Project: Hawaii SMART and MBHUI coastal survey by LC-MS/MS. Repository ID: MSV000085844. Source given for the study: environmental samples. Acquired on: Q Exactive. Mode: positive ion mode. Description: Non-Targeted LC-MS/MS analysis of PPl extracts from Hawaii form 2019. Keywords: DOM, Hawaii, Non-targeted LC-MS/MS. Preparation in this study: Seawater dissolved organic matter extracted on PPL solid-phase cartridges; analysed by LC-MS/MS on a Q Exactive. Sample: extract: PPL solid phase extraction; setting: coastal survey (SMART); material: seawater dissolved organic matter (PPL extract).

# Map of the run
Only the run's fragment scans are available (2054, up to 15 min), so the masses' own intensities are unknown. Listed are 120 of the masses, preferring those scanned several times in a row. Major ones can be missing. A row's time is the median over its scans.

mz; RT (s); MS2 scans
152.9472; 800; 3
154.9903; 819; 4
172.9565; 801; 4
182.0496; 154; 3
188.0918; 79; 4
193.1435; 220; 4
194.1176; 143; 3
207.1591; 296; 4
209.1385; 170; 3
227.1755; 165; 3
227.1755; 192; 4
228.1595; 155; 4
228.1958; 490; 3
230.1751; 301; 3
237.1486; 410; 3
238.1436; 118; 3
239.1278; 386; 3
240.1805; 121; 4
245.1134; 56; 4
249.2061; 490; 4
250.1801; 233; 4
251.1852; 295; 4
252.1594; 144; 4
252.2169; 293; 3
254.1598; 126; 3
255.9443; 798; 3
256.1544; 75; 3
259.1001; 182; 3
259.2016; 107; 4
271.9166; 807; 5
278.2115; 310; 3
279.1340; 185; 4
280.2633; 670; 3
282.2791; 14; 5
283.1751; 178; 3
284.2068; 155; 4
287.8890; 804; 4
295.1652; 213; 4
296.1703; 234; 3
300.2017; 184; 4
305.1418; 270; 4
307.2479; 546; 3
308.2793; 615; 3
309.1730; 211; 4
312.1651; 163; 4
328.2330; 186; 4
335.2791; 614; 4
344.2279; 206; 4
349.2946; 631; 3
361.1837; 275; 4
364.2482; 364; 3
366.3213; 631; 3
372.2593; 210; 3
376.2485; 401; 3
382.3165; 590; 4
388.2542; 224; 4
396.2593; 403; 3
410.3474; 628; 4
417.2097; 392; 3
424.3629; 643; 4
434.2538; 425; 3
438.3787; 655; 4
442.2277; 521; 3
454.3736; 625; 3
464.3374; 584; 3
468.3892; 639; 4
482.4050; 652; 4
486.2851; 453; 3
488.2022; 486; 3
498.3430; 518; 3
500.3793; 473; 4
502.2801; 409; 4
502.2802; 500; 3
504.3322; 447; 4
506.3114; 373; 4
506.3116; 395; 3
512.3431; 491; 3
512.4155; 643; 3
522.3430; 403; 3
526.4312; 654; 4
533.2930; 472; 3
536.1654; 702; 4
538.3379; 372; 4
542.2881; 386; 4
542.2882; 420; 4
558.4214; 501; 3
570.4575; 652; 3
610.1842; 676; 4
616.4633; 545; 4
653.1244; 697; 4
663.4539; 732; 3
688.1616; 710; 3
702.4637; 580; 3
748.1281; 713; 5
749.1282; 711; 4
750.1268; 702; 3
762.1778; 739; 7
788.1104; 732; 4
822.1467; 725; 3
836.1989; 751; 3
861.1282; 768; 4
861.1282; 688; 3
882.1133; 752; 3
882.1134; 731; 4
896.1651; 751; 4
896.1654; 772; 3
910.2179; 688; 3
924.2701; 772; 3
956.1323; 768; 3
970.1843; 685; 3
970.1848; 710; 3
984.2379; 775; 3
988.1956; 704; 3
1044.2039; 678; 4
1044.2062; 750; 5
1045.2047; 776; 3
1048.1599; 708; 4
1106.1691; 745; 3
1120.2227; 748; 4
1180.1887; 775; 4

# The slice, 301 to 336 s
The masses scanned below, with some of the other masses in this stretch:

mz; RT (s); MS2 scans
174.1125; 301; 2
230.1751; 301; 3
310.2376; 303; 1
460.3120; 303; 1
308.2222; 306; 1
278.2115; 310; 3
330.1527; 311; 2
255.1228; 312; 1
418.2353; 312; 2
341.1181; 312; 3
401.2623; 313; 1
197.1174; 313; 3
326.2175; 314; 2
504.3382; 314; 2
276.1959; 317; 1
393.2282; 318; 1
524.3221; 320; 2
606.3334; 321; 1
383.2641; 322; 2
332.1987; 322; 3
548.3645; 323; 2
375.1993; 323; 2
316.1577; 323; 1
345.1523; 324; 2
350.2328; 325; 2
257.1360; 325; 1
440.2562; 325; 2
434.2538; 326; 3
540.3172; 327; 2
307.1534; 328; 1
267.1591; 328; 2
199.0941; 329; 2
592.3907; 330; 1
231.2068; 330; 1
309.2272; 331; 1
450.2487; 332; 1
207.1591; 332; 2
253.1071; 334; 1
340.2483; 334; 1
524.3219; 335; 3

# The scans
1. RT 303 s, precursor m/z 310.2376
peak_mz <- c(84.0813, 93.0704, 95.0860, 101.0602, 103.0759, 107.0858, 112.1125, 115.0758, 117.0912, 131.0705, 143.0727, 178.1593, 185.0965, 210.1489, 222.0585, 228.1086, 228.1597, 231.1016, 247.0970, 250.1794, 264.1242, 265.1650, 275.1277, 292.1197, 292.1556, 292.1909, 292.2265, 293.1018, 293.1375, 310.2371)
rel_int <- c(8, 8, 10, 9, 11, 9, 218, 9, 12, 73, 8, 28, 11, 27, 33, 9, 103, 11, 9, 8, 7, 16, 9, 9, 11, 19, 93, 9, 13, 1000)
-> Fragment formulas: 228.1597 C12H22NO3+, 210.1489 C12H20NO2+, 178.1593 C12H20N+, 131.0705 C6H11O3+, 117.0912 C6H13O2+, 112.1125 C7H14N+. Composition C18H32NO3+; not identified further.

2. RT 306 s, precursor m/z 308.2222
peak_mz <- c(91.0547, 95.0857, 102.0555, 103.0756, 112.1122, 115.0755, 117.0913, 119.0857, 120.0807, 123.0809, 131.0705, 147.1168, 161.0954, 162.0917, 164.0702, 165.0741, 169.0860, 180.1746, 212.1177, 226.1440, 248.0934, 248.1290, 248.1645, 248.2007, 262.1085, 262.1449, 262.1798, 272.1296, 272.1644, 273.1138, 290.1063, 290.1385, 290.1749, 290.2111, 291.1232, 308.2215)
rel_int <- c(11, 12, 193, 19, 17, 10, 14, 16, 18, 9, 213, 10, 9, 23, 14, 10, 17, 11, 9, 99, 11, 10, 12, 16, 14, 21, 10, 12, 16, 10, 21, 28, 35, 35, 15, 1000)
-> Fragment formulas: 131.0705 C6H11O3+, 102.0555 C4H8NO2+. Composition C18H30NO3+; not identified further.

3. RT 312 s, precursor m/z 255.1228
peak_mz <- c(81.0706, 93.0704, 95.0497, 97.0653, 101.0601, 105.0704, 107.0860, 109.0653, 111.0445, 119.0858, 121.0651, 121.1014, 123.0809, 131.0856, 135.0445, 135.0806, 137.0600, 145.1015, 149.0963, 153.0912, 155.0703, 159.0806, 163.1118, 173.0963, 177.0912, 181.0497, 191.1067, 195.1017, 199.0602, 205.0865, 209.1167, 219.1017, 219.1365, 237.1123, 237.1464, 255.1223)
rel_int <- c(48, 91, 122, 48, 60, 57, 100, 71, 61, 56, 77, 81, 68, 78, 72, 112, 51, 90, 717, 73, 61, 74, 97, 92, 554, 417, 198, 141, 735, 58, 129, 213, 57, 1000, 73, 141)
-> Assigned product ions: 237.1123 C13H17O4+, 199.0602 C9H11O5+. Likely formula C13H18O5 ([M+H]+, ion C13H19O5+).

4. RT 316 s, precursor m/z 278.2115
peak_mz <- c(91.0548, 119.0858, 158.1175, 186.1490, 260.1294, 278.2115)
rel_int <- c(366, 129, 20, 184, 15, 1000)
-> Fragments: 186.1490 C10H20NO2+, 91.0548 C7H7+. Composition C17H28NO2+; not identified further.

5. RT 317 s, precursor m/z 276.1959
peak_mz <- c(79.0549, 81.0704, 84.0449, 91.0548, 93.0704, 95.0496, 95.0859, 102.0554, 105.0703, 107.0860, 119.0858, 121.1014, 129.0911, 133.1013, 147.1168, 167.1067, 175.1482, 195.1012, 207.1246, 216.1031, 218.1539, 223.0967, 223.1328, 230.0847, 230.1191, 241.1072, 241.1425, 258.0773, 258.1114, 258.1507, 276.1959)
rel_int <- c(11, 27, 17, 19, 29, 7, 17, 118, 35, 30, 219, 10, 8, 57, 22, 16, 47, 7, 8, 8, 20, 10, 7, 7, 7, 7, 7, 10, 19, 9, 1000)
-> Peaks explained: 175.1482 C13H19+, 133.1013 C10H13+, 119.0858 C9H11+, 107.0860 C8H11+, 105.0703 C8H9+, 102.0554 C4H8NO2+. Composition C17H26NO2+; not identified further.

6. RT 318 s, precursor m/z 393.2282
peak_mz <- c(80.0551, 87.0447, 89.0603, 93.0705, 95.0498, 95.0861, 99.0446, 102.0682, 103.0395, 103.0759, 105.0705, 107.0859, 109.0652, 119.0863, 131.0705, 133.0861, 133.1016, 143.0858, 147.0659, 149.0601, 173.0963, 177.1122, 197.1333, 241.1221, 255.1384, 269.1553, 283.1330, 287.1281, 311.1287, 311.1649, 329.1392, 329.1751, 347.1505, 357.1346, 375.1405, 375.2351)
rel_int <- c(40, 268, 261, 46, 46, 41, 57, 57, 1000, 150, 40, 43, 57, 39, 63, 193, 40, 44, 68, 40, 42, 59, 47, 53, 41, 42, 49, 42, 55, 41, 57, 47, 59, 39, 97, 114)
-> Candidate ion formulas, none certain: C22H33O6+, score 0.35. Fragments with one fitting formula: 133.0861 C6H13O3+, 103.0759 C5H11O2+, 103.0395 C4H7O3+, 89.0603 C4H9O2+, 87.0447 C4H7O2+.

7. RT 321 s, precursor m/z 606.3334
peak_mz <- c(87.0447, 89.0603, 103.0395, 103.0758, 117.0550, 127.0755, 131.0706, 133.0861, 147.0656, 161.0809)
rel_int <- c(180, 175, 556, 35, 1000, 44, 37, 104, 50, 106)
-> Assigned ions: 161.0809 C7H13O4+, 133.0861 C6H13O3+, 117.0550 C5H9O3+, 103.0395 C4H7O3+, 89.0603 C4H9O2+, 87.0447 C4H7O2+. [M+NH4]+ of C25H48O15, probably COC(=O)COCCOCCOCCOCCOCCOCCOCCOCCOCCOCCOCC(=O)O. Likely class: Carboxylic acids and derivatives.
Ranked candidates for C25H48O15 [M+NH4]+: 0.71 COC(=O)COCCOCCOCCOCCOCCOCCOCCOCCOCCOCCOCC(=O)O; 0.29 something else

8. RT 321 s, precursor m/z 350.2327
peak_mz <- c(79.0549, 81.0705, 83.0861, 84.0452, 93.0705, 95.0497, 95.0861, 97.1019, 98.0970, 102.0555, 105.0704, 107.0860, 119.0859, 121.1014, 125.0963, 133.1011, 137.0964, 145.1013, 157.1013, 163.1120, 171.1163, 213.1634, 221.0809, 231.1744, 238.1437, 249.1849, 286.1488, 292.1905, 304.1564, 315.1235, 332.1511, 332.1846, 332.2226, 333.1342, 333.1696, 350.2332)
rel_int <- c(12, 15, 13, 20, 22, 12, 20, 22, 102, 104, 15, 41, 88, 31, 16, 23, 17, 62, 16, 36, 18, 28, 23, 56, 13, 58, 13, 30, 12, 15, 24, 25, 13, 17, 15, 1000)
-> Assigned product ions: 145.1013 C11H13+, 119.0859 C9H11+, 102.0555 C4H8NO2+, 98.0970 C6H12N+. Composition C20H32NO4+; not identified further.

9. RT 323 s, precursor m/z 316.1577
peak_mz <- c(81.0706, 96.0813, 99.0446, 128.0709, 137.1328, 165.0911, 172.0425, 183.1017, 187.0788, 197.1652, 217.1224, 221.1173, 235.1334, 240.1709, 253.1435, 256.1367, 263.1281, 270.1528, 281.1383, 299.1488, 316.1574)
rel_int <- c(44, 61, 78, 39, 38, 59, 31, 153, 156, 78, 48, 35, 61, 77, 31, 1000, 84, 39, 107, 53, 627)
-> Assigned ions: 256.1367 C13H22NO2S+, 187.0788 C9H15O2S+. Likely formula C15H25NO4S ([M+H]+, ion C15H26NO4S+).

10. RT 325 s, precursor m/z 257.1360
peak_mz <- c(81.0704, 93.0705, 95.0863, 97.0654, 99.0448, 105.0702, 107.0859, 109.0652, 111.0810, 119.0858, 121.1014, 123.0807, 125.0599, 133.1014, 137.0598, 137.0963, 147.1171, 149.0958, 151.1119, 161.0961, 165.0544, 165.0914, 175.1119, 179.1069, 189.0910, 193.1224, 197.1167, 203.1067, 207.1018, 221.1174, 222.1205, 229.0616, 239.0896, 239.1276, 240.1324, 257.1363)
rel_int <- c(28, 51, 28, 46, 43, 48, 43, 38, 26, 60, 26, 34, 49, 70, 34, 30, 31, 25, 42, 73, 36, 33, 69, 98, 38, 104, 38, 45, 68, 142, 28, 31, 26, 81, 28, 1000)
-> Fragments with one fitting formula: 133.1014 C10H13+, 119.0858 C9H11+, 107.0859 C8H11+, 105.0702 C8H9+, 93.0705 C7H9+.

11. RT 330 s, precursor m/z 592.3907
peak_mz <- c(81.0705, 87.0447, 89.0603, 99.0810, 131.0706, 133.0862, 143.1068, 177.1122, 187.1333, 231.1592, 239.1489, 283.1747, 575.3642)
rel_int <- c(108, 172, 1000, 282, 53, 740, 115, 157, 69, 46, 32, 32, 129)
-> Peaks explained: 133.0862 C6H13O3+, 89.0603 C4H9O2+, 87.0447 C4H7O2+. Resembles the [M+NH4]+ spectrum of dodecaethylene glycol (OCCOCCOCCOCCOCCOCCOCCOCCOCCOCCOCCOCCO, m/z 564.3590); the precursor differs by +C2H4. That gives C26H54O13 ([M+NH4]+). The scaffold is a hypothesis.

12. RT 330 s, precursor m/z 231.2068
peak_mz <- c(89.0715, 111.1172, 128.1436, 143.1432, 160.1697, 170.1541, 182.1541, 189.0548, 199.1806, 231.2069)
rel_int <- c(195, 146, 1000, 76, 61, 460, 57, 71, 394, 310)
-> Fragments: 199.1806 C11H23N2O+, 170.1541 C10H20NO+, 143.1432 C9H19O+, 128.1436 C8H18N+, 111.1172 C8H15+, 89.0715 C3H9N2O+. Likely formula C12H26N2O2 ([M+H]+, ion C12H27N2O2+).

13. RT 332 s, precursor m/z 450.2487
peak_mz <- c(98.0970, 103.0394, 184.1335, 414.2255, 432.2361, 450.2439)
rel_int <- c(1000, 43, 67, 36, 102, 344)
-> Assigned product ions: 184.1335 C10H18NO2+, 103.0394 C4H7O3+, 98.0970 C6H12N+. Likely formula C24H35NO7 ([M+H]+, ion C24H36NO7+).

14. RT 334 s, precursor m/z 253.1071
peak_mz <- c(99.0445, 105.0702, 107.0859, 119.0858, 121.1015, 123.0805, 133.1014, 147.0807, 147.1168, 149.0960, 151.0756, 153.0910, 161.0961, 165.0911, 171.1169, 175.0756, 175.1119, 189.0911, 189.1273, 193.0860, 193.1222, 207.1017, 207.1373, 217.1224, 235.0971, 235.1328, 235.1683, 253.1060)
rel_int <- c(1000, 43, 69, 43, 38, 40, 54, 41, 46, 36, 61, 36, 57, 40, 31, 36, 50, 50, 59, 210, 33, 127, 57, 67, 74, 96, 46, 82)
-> Composition C13H17O5+; not identified further.

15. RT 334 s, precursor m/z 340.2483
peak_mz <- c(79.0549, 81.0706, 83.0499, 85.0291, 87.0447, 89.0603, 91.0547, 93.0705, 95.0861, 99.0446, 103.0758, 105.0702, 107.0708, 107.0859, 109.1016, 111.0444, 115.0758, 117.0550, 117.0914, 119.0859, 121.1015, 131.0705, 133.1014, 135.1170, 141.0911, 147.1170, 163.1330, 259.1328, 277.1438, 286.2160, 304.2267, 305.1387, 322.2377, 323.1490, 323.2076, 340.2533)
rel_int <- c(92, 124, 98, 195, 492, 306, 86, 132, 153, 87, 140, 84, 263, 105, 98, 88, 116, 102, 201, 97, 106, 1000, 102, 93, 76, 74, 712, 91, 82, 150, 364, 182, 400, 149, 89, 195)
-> Composition C19H34NO4+; not identified further.

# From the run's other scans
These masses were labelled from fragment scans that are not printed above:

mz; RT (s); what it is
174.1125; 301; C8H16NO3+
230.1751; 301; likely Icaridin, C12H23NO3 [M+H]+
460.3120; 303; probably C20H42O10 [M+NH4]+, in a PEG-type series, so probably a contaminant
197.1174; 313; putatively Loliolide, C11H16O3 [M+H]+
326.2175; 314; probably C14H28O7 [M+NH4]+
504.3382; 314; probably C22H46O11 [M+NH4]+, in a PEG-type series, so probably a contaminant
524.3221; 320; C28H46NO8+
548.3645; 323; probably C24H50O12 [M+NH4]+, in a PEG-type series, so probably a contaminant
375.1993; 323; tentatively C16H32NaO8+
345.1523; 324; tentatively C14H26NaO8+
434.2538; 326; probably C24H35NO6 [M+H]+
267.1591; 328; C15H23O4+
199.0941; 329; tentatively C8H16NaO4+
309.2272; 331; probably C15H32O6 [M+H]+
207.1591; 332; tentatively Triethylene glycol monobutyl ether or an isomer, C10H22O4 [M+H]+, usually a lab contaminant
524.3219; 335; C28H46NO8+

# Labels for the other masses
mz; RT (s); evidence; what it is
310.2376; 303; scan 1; C18H32NO3+
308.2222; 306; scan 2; C18H30NO3+
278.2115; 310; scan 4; C17H28NO2+
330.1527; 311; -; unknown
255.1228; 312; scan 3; probably C13H18O5 [M+H]+
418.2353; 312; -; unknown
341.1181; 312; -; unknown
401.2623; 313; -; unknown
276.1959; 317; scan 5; C17H26NO2+
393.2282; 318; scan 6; unknown
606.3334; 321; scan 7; likely COC(=O)COCCOCCOCCOCCOCCOCCOCCOCCOCCOCCOCC(=O)O, C25H48O15 [M+NH4]+, usually a lab contaminant
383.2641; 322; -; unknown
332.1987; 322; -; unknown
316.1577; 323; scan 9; probably C15H25NO4S [M+H]+
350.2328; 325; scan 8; C20H32NO4+
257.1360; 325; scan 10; unknown
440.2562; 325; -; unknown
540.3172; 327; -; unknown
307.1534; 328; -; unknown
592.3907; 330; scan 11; probably C26H54O13 [M+NH4]+, in a PEG-type series, so probably a contaminant
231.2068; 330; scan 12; probably C12H26N2O2 [M+H]+
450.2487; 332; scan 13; probably C24H35NO7 [M+H]+
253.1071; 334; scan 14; C13H17O5+
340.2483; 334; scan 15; C19H34NO4+